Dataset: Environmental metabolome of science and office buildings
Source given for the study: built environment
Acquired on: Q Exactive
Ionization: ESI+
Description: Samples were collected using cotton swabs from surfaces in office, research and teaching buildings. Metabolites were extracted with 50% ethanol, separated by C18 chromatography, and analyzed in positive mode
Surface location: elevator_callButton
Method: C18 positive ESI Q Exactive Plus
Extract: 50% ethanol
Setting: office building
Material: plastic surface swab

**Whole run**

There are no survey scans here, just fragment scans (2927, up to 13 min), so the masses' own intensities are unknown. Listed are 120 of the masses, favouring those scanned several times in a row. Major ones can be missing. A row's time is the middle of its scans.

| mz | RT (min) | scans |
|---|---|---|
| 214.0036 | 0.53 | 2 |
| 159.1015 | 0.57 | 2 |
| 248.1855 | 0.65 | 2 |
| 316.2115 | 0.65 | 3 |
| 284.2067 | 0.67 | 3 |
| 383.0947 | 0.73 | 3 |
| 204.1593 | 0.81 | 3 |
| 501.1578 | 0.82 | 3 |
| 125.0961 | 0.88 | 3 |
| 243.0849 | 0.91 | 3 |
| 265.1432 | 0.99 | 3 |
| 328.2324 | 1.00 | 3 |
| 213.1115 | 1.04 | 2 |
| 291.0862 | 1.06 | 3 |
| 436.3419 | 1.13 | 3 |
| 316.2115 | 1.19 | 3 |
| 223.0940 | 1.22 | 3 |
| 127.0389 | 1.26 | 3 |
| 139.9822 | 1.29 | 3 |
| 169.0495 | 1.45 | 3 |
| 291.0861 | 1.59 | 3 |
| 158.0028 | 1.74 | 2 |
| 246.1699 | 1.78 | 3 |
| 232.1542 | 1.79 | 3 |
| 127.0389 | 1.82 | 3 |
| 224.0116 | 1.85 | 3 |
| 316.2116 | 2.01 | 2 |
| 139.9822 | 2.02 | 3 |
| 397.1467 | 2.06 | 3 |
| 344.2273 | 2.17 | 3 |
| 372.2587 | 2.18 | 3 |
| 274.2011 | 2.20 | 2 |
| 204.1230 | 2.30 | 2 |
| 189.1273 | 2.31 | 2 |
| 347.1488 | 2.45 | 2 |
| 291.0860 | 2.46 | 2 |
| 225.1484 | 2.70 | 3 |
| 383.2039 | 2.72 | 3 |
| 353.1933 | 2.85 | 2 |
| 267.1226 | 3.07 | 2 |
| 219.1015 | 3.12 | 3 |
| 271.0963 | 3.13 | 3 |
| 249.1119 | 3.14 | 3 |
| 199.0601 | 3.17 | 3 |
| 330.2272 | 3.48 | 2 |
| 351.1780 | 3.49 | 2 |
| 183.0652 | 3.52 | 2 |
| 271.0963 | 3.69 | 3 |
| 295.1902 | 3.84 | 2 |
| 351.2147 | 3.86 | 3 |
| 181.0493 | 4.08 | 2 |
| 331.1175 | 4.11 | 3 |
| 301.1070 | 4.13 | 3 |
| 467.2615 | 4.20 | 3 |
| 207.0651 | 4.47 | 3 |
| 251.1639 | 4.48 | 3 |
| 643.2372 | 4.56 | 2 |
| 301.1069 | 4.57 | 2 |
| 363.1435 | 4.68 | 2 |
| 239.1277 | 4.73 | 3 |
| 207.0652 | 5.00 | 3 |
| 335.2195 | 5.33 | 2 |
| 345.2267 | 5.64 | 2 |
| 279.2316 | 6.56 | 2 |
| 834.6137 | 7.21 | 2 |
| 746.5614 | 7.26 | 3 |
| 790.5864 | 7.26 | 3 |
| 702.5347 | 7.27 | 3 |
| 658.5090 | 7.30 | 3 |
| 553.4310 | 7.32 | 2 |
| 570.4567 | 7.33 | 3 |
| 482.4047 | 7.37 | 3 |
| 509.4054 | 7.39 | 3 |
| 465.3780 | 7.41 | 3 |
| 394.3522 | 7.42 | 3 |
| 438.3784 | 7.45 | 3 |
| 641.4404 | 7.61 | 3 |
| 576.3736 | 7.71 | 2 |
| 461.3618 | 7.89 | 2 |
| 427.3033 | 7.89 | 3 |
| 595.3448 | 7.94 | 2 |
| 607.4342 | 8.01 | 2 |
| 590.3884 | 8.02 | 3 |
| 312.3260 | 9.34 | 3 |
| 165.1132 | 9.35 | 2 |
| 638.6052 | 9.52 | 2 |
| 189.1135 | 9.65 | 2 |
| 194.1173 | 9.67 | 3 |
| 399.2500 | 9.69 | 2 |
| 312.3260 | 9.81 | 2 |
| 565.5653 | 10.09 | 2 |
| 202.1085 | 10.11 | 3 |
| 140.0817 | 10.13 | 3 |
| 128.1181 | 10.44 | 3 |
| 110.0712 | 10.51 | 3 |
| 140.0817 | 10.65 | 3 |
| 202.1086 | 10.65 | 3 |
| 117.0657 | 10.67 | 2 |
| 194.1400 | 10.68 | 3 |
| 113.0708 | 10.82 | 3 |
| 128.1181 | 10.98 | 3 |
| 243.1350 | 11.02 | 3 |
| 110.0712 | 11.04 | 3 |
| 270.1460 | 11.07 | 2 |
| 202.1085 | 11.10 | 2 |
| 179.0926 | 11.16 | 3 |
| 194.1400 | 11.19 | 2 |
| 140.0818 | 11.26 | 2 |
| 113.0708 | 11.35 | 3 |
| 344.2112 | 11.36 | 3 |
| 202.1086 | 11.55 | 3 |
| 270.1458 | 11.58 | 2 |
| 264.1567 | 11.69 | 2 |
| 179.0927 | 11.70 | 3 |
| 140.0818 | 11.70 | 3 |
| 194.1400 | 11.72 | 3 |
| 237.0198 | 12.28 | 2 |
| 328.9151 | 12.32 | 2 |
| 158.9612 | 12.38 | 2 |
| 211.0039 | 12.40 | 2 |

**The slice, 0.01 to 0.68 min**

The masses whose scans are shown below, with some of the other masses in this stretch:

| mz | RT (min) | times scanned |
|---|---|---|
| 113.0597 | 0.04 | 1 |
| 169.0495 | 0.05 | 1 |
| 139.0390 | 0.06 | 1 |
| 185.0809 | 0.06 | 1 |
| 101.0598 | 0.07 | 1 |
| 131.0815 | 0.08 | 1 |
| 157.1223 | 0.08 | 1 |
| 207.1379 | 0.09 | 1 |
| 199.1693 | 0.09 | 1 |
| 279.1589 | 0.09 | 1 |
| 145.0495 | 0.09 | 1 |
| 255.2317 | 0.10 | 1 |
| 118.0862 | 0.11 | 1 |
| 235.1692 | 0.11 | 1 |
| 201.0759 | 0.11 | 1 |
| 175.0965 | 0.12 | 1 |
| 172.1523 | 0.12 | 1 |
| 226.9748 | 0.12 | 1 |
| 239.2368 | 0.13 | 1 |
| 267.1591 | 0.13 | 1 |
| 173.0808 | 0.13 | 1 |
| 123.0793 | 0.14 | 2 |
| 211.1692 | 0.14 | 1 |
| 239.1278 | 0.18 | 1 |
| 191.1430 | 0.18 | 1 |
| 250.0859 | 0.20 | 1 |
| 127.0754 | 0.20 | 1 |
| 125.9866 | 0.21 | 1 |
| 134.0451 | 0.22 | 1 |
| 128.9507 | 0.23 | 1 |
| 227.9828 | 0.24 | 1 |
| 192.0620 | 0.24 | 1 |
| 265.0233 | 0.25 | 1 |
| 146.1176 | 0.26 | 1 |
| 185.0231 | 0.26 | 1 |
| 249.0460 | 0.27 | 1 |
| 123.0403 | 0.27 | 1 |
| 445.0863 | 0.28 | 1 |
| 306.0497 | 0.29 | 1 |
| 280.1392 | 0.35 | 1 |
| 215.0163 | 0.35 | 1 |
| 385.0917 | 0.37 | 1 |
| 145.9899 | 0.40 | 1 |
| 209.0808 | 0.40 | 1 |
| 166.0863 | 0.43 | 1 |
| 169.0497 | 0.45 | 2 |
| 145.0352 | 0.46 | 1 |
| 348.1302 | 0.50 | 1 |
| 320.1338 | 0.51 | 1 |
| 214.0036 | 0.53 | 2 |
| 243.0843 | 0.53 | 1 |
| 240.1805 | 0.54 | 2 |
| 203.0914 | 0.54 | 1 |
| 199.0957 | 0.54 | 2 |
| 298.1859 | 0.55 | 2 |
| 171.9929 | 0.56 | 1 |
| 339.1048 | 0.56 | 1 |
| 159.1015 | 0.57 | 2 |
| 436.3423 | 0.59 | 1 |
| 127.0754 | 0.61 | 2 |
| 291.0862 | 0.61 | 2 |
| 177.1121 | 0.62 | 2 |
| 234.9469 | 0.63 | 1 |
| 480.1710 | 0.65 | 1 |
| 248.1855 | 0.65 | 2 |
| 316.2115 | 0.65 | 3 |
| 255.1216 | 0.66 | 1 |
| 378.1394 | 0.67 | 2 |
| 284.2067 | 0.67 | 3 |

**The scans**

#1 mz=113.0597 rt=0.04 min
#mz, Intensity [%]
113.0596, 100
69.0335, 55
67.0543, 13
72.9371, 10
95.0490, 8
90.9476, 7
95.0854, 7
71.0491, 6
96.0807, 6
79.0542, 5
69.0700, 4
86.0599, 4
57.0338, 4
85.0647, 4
The ion is C6H9O2+.
Peak formulas, by exact mass:
  113.0596 C6H9O2+ (precursor)
  95.0490 C6H7O+ loss of H2O
  85.0647 C5H9O+ loss of CO
  71.0491 C4H7O+ loss of C2H2O
  69.0700 C5H9+ loss of CO2
  69.0335 C4H5O+ loss of C2H4O
  67.0543 C5H7+ loss of CH2O2
  57.0338 C3H5O+ loss of C3H4O
Possible structures for C6H10O3 [M+H-H2O]+ (probability):
  (Hydroxyethyl)methacrylate, C=C(C)C(=O)OCCO: 14%
  none of these: 86%

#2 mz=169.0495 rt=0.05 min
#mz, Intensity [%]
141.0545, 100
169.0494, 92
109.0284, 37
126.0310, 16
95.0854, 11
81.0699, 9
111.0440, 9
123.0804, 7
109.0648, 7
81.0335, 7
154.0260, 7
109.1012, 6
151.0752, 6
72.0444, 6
The ion is C8H9O4+.
Peak formulas, by exact mass:
  169.0494 C8H9O4+ (precursor)
  141.0545 C7H9O3+ loss of CO
  126.0310 C6H6O3+•
  111.0440 C6H7O2+ loss of C2H2O2
  109.0284 C6H5O2+ loss of C2H4O2
  81.0699 C6H9+ loss of C2O4
  81.0335 C5H5O+ loss of C3H4O3

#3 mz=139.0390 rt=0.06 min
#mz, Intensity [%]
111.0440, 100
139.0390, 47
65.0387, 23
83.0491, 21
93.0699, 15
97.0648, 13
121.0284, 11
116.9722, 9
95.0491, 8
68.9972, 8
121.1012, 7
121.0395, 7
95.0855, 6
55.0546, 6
C7H7O3+; most likely C7H6O3 as [M+H]+. No structure assigned.
Peak formulas, by exact mass:
  139.0390 C7H7O3+ (precursor)
  121.0284 C7H5O2+ loss of H2O
  111.0440 C6H7O2+ loss of CO
  95.0491 C6H7O+ loss of CO2
  83.0491 C5H7O+ loss of C2O2
  68.9972 C3HO2+ loss of C4H6O
  65.0387 C5H5+ loss of C2H2O3
  55.0546 C4H7+ loss of C3O3
Possible structures for C7H6O3 [M+H]+ (probability):
  COC1=CC(=O)C=CC1=O: 13%
  4-methoxycyclohexa-3,5-diene-1,2-dione, COC1=CC(=O)C(=O)C=C1: 9%
  3-methoxy-[1,2]benzoquinone, COC1=CC=CC(=O)C1=O: 7%
  2-hydroxy-5-methylcyclohexa-2,5-diene-1,4-dione, CC1=CC(=O)C(O)=CC1=O: 5%
  4-(hydroxymethyl)cyclohexa-3,5-diene-1,2-dione, O=C1C=CC(CO)=CC1=O: 4%
  none of these: 62%

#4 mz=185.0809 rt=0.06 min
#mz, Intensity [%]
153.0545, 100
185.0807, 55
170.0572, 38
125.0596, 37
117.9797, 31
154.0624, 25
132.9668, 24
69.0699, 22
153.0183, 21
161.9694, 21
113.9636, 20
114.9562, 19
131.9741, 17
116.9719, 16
C9H13O4+; most likely C9H12O4 as [M+H]+. No structure assigned. Likely class: Phenols.
Peak formulas, by exact mass:
  185.0807 C9H13O4+ (precursor)
  170.0572 C8H10O4+•
  154.0624 C8H10O3+•
  153.0545 C8H9O3+ loss of CH4O
  125.0596 C7H9O2+ loss of C2H4O2
  69.0699 C5H9+

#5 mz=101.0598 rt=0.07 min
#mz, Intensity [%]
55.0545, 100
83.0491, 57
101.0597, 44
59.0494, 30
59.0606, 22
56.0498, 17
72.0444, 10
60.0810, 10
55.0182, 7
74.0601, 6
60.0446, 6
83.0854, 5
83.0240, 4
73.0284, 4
Likely 5-valerolactone, O=C1CCCCO1 or a close isomer (C5H8O2, [M+H]+). Likely class: Lactones.
Peak formulas, by exact mass:
  101.0597 C5H9O2+ (precursor)
  83.0491 C5H7O+ loss of H2O
  73.0284 C3H5O2+ loss of C2H4
  59.0494 C3H7O+ loss of C2H2O
  55.0545 C4H7+ loss of CH2O2
  55.0182 C3H3O+ loss of C2H6O
Possible structures for C5H8O2 [M+H]+ (probability):
  5-valerolactone, O=C1CCCCO1: 49%
  Gamma-Valerolactone, CC1CCC(=O)O1: 4%
  none of these: 47%

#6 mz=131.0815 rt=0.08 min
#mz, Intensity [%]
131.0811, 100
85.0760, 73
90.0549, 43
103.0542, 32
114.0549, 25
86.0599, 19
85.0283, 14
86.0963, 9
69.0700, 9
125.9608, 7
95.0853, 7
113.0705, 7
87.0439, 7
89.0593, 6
The ion is C5H11N2O2+.
Peak formulas, by exact mass:
  131.0811 C5H11N2O2+ (precursor)
  114.0549 C5H8NO2+ loss of NH3
  113.0705 C5H9N2O+ loss of H2O
  90.0549 C3H8NO2+ loss of C2H3N
  89.0593 C4H9O2+ loss of CH2N2
  87.0439 C4H7O2+ loss of CH4N2
  86.0599 C4H8NO+ loss of CH3NO
  85.0760 C4H9N2+ loss of CH2O2
  85.0283 C4H5O2+ loss of CH6N2

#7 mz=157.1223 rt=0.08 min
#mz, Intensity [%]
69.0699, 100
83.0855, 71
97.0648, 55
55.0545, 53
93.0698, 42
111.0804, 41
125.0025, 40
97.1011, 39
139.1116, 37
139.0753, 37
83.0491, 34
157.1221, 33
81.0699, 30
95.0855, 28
C9H17O2+; most likely C9H16O2 as [M+H]+. No structure assigned. Likely class: Lactones.
Peak formulas, by exact mass:
  157.1221 C9H17O2+ (precursor)
  139.1116 C9H15O+ loss of H2O
  111.0804 C7H11O+ loss of C2H6O
  97.1011 C7H13+ loss of C2H4O2
  97.0648 C6H9O+ loss of C3H8O
  95.0855 C7H11+ loss of C2H6O2
  93.0698 C7H9+
  83.0855 C6H11+ loss of C3H6O2
  83.0491 C5H7O+ loss of C4H10O
  81.0699 C6H9+ loss of C3H8O2
  69.0699 C5H9+ loss of C4H8O2
  55.0545 C4H7+
Possible structures for C9H16O2 [M+H]+ (probability):
  Hept-trans-2-en-1-yl acetate, CCCCC=CCOC(C)=O: 7%
  hex-2-en-1-yl propanoate, CCCC=CCOC(=O)CC: 6%
  Delta-nonalactone, CCCCC1CCCC(=O)O1: 4%
  Allyl hexanoate, C=CCOC(=O)CCCCC: 3%
  none of these: 80%

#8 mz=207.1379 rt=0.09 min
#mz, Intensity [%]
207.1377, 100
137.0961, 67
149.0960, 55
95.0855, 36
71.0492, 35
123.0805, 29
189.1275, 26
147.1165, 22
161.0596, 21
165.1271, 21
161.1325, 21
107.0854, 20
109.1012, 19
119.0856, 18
The ion is C13H19O2+.
Peak formulas, by exact mass:
  207.1377 C13H19O2+ (precursor)
  189.1275 C13H17O+ loss of H2O
  165.1271 C11H17O+ loss of C2H2O
  161.1325 C12H17+ loss of CH2O2
  149.0960 C10H13O+ loss of C3H6O
  147.1165 C11H15+ loss of C2H4O2
  137.0961 C9H13O+ loss of C4H6O
  123.0805 C8H11O+ loss of C5H8O
  119.0856 C9H11+ loss of C4H8O2
  109.1012 C8H13+ loss of C5H6O2
  107.0854 C8H11+
  95.0855 C7H11+
  71.0492 C4H7O+

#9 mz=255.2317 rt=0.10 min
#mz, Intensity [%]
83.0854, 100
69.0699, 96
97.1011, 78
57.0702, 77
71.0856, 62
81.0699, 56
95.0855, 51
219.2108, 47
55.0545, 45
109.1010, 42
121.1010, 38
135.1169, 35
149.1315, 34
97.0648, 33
The ion is C16H31O2+. Likely class: Fatty Acyls.
Peak formulas, by exact mass:
  219.2108 C16H27+ loss of 2 H2O
  135.1169 C10H15+
  121.1010 C9H13+
  109.1010 C8H13+
  97.1011 C7H13+
  97.0648 C6H9O+
  95.0855 C7H11+
  83.0854 C6H11+
  81.0699 C6H9+
  71.0856 C5H11+
  69.0699 C5H9+
  57.0702 C4H9+
  55.0545 C4H7+

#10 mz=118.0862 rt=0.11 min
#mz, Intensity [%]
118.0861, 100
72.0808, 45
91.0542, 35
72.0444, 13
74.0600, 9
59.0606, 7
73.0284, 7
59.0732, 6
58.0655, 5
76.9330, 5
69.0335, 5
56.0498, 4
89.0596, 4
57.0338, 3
Appears at about the same time as scan 5, and the two masses fit one molecule, C5H8O2, as [M+H]+ there and [M+NH4]+ here. The ion is then C5H12NO2+.
Peak formulas, by exact mass:
  118.0861 C5H12NO2+ (precursor)
  89.0596 C4H9O2+ loss of CH3N
  74.0600 C3H8NO+ loss of C2H4O
  73.0284 C3H5O2+ loss of C2H7N
  72.0808 C4H10N+ loss of CH2O2
  72.0444 C3H6NO+ loss of C2H6O
  69.0335 C4H5O+
  58.0655 C3H8N+ loss of C2H4O2
  57.0338 C3H5O+ loss of C2H7NO
  56.0498 C3H6N+ loss of C2H6O2

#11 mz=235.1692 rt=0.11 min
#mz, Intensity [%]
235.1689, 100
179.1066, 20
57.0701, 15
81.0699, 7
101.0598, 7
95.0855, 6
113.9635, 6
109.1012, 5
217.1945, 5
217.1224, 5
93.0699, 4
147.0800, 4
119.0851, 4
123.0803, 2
C15H23O2+; most likely C15H22O2 as [M+H]+. No structure assigned.
Peak formulas, by exact mass:
  235.1689 C15H23O2+ (precursor)
  179.1066 C11H15O2+ loss of C4H8
  147.0800 C10H11O+ loss of C5H12O
  123.0803 C8H11O+
  119.0851 C9H11+
  109.1012 C8H13+
  101.0598 C5H9O2+
  95.0855 C7H11+
  93.0699 C7H9+
  81.0699 C6H9+
  57.0701 C4H9+
Possible structures for C15H22O2 [M+H]+ (probability):
  3,5-Ditert-butyl-4-hydroxybenzaldehyde, CC(C)(C)c1cc(C=O)cc(C(C)(C)C)c1O: 11%
  3,5-Di-tert-butylsalicylaldehyde, CC(C)(C)c1cc(C=O)c(O)c(C(C)(C)C)c1: 11%
  3,5-Di-tert-butylbenzoic acid, CC(C)(C)c1cc(C(=O)O)cc(C(C)(C)C)c1: 4%
  none of these: 74%

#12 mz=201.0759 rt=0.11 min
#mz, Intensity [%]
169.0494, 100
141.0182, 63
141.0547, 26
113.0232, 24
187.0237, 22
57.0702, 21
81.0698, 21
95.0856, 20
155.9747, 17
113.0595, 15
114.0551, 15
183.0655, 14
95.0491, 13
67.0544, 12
The ion is C9H13O5+.
Peak formulas, by exact mass:
  183.0655 C9H11O4+ loss of H2O
  169.0494 C8H9O4+ loss of CH4O
  141.0547 C7H9O3+ loss of C2H4O2
  141.0182 C6H5O4+ loss of C3H8O
  113.0595 C6H9O2+ loss of C3H4O3
  113.0232 C5H5O3+ loss of C4H8O2
  95.0856 C7H11+
  95.0491 C6H7O+
  81.0698 C6H9+
  67.0544 C5H7+
  57.0702 C4H9+

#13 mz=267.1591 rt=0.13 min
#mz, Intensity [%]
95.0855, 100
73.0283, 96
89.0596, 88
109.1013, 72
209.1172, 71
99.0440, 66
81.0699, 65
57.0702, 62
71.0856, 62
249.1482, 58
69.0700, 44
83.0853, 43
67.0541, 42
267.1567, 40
The ion is C15H23O4+.
Peak formulas, by exact mass:
  267.1567 C15H23O4+ (precursor)
  249.1482 C15H21O3+ loss of H2O
  209.1172 C12H17O3+ loss of C3H6O
  109.1013 C8H13+
  99.0440 C5H7O2+
  95.0855 C7H11+
  83.0853 C6H11+
  81.0699 C6H9+
  73.0283 C3H5O2+
  71.0856 C5H11+
  69.0700 C5H9+
  67.0541 C5H7+
  57.0702 C4H9+

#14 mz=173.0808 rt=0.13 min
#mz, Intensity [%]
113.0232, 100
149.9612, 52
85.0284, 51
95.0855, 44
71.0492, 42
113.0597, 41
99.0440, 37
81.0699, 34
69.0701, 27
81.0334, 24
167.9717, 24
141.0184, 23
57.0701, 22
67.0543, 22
C8H13O4+; most likely C8H12O4 as [M+H]+. No structure assigned.
Peak formulas, by exact mass:
  113.0597 C6H9O2+ loss of C2H4O2
  113.0232 C5H5O3+ loss of C3H8O
  99.0440 C5H7O2+ loss of C3H6O2
  95.0855 C7H11+ loss of CH2O4
  85.0284 C4H5O2+ loss of C4H8O2
  81.0699 C6H9+ loss of C2H4O4
  81.0334 C5H5O+ loss of C3H8O3
  71.0492 C4H7O+
  69.0701 C5H9+
  67.0543 C5H7+
  57.0701 C4H9+

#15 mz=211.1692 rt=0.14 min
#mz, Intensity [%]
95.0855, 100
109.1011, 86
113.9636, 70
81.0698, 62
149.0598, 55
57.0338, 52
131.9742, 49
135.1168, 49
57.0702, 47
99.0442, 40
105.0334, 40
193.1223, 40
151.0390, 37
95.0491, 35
C13H23O2+; most likely C13H22O2 as [M+H]+. No structure assigned.
Peak formulas, by exact mass:
  135.1168 C10H15+ loss of C3H8O2
  109.1011 C8H13+
  99.0442 C5H7O2+
  95.0855 C7H11+
  95.0491 C6H7O+
  81.0698 C6H9+
  57.0702 C4H9+
  57.0338 C3H5O+
Possible structures for C13H22O2 [M+H]+ (probability):
  1,5-Dimethyl-1-vinylhex-4-enyl propionate, C=CC(C)(CCC=C(C)C)OC(=O)CC: 16%
  2-[(6S)-6-methyloctyl]-2H-uran-5-one, CCC(C)CCCCCC1C=CC(=O)O1: 4%
  Neryl propionate, CCC(=O)OCC=C(C)CCC=C(C)C: 3%
  none of these: 77%

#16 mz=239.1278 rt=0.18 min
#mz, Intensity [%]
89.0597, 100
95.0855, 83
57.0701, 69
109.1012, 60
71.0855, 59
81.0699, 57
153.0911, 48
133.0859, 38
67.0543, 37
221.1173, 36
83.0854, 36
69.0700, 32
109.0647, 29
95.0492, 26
C13H19O4+; most likely C13H18O4 as [M+H]+. No structure assigned.
Peak formulas, by exact mass:
  221.1173 C13H17O3+ loss of H2O
  153.0911 C9H13O2+ loss of C4H6O2
  133.0859 C6H13O3+
  109.1012 C8H13+
  109.0647 C7H9O+
  95.0855 C7H11+
  95.0492 C6H7O+
  89.0597 C4H9O2+
  83.0854 C6H11+
  81.0699 C6H9+
  71.0855 C5H11+
  69.0700 C5H9+
  67.0543 C5H7+
  57.0701 C4H9+

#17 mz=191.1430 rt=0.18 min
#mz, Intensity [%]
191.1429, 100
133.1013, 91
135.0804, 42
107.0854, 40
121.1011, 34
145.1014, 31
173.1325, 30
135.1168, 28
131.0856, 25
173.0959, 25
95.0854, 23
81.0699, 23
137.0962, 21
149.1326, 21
The ion is C13H19O+.
Peak formulas, by exact mass:
  191.1429 C13H19O+ (precursor)
  173.1325 C13H17+ loss of H2O
  149.1326 C11H17+ loss of C2H2O
  145.1014 C11H13+ loss of C2H6O
  137.0962 C9H13O+ loss of C4H6
  135.1168 C10H15+ loss of C3H4O
  135.0804 C9H11O+ loss of C4H8
  133.1013 C10H13+ loss of C3H6O
  131.0856 C10H11+ loss of C3H8O
  121.1011 C9H13+ loss of C4H6O
  107.0854 C8H11+ loss of C5H8O
  95.0854 C7H11+ loss of C6H8O
  81.0699 C6H9+

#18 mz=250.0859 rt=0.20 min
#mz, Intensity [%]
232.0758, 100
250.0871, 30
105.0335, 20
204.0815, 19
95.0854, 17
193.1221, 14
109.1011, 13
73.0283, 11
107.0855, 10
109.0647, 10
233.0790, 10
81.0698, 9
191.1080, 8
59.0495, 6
C16H12NO2+; most likely C16H11NO2 as [M+H]+. No structure assigned.
Peak formulas, by exact mass:
  250.0871 C16H12NO2+ (precursor)
  232.0758 C16H10NO+ loss of H2O
  204.0815 C15H10N+ loss of CH2O2
  105.0335 C7H5O+
  73.0283 C3H5O2+

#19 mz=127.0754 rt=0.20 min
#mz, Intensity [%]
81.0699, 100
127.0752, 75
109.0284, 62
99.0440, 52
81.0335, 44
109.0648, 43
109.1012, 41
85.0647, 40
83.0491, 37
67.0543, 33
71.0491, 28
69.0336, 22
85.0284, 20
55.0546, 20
The ion is C7H11O2+.
Peak formulas, by exact mass:
  127.0752 C7H11O2+ (precursor)
  109.0648 C7H9O+ loss of H2O
  99.0440 C5H7O2+ loss of C2H4
  85.0647 C5H9O+ loss of C2H2O
  85.0284 C4H5O2+ loss of C3H6
  83.0491 C5H7O+ loss of C2H4O
  81.0699 C6H9+ loss of CH2O2
  81.0335 C5H5O+ loss of C2H6O
  71.0491 C4H7O+ loss of C3H4O
  69.0336 C4H5O+ loss of C3H6O
  67.0543 C5H7+ loss of C2H4O2
  55.0546 C4H7+ loss of C3H4O2

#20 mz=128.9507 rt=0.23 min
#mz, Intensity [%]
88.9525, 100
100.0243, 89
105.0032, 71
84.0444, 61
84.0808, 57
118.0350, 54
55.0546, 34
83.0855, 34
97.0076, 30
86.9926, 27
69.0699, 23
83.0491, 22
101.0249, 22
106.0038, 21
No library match. Formula: undetermined.

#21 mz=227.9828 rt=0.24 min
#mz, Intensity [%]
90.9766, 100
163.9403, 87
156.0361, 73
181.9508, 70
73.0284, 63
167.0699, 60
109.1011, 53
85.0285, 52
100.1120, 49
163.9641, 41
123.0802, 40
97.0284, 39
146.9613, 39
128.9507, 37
Likely iron adduct ion: FeC6H8N2O4+. A better scan would help confirm this.

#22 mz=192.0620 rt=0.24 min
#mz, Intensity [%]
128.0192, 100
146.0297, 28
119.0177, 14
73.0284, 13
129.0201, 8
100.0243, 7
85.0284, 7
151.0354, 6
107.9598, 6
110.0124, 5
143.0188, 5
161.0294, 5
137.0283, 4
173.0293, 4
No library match. Formula: undetermined. Small ions: 85.0284 C4H5O2+, 73.0284 C3H5O2+.

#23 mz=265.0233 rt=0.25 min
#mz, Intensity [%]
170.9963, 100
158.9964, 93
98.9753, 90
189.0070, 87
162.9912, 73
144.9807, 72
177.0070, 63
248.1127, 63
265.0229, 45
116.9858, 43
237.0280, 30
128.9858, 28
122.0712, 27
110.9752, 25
Likely calcium adduct ion: CaC7H13O8+.

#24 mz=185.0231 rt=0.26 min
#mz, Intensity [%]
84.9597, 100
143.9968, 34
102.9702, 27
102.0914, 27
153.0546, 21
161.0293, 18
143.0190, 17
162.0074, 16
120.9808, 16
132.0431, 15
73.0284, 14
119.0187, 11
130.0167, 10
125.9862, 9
Likely calcium adduct ion: CaC5H9N2O3+.

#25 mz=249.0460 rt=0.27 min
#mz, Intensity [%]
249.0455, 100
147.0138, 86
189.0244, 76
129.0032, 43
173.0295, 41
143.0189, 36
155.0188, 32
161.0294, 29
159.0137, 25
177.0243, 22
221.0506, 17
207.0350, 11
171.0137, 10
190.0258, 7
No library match. Formula: undetermined. Mass differences fit CO to 221.0506, C2H2O to 207.0350, C2H4O2 to 189.0244.

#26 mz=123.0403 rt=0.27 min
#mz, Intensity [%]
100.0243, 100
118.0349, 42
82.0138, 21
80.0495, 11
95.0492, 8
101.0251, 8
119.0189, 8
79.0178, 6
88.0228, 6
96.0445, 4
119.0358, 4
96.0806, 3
Likely magnesium adduct ion: MgC4H7N2O+.

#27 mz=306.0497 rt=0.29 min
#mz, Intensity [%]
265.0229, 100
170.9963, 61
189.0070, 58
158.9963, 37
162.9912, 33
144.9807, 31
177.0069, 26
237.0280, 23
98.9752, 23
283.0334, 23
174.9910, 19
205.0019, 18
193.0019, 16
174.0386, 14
Reads as metal adduct ion.

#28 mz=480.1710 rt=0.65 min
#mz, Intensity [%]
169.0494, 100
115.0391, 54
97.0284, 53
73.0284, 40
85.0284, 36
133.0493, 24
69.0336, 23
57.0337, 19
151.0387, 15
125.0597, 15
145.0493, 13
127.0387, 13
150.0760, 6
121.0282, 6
C19H30NO13+; most likely C19H26O13 as [M+NH4]+. No structure assigned.
Peak formulas, by exact mass:
  169.0494 C8H9O4+
  151.0387 C8H7O3+
  150.0760 C5H12NO4+
  145.0493 C6H9O4+
  133.0493 C5H9O4+
  127.0387 C6H7O3+
  125.0597 C7H9O2+
  121.0282 C7H5O2+
  115.0391 C5H7O3+
  97.0284 C5H5O2+
  85.0284 C4H5O2+
  73.0284 C3H5O2+
  69.0336 C4H5O+
  57.0337 C3H5O+

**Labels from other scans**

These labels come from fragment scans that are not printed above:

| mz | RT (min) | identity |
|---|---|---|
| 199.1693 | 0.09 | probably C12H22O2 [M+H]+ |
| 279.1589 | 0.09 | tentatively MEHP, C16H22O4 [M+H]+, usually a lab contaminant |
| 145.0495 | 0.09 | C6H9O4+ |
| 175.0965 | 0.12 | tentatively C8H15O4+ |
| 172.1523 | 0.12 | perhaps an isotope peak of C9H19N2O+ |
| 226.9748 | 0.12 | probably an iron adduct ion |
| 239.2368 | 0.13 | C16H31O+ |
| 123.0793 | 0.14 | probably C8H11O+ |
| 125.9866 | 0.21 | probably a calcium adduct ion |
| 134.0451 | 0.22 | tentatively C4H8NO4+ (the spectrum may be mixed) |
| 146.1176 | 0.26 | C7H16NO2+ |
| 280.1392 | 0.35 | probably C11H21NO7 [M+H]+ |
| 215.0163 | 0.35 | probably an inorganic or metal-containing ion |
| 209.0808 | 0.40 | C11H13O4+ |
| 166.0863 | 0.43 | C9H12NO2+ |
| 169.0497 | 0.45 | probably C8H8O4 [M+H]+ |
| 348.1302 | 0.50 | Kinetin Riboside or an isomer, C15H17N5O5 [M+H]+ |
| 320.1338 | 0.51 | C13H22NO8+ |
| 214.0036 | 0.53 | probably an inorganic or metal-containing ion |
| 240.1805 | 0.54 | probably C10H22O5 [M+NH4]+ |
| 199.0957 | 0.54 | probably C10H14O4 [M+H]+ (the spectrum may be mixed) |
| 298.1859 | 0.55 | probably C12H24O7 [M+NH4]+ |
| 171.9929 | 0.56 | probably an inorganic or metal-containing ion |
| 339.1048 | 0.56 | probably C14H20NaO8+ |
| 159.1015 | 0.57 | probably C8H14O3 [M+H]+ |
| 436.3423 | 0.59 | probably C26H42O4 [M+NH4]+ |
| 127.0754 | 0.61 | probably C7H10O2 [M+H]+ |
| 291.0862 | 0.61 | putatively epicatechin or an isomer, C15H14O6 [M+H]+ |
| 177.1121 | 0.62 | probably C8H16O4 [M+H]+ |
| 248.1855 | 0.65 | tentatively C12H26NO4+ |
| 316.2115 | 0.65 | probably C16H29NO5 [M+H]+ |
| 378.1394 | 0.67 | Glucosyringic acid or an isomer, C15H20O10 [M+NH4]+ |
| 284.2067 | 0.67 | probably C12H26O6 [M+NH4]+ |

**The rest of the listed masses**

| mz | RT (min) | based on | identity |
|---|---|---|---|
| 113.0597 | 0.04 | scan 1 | C6H9O2+ |
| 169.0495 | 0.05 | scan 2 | C8H9O4+ |
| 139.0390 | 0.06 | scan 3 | probably C7H6O3 [M+H]+ |
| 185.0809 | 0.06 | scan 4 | probably C9H12O4 [M+H]+ |
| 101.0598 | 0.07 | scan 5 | likely 5-valerolactone or an isomer, C5H8O2 [M+H]+ |
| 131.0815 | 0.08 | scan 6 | C5H11N2O2+ |
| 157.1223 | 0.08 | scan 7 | probably C9H16O2 [M+H]+ |
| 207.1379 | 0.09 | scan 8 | C13H19O2+ |
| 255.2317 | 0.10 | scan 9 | C16H31O2+ |
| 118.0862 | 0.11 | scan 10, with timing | probably [M+NH4]+ of the molecule that gives 101.0598 (likely 5-valerolactone or an isomer) |
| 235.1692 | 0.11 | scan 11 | probably C15H22O2 [M+H]+ |
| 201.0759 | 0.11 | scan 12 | C9H13O5+ |
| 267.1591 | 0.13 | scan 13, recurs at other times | C15H23O4+ (perhaps background, or a peak's tail) |
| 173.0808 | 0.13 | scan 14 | probably C8H12O4 [M+H]+ |
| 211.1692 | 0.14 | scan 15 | probably C13H22O2 [M+H]+ |
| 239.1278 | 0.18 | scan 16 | probably C13H18O4 [M+H]+ |
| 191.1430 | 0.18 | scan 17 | C13H19O+ |
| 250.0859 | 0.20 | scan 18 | probably C16H11NO2 [M+H]+ |
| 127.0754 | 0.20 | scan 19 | C7H11O2+ |
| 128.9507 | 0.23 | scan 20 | unlabelled |
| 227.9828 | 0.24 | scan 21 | probably an iron adduct ion |
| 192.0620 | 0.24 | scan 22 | unlabelled |
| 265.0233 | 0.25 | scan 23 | probably a calcium adduct ion |
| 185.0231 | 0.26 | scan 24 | probably a calcium adduct ion |
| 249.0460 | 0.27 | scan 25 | unlabelled |
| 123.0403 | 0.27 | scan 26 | probably a magnesium adduct ion |
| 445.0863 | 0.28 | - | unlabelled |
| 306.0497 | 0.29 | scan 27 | probably a metal adduct ion |
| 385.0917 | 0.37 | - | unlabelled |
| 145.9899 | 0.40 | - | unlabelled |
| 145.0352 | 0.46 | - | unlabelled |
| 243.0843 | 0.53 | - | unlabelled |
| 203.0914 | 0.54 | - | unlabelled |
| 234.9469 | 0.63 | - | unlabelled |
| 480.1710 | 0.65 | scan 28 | probably C19H26O13 [M+NH4]+ |
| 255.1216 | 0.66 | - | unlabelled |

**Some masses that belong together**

- At 0.07 min, 2 masses probably come from one molecule, likely 5-valerolactone or an isomer (C5H8O2): 101.0598 [M+H]+ and 118.0862 [M+NH4]+.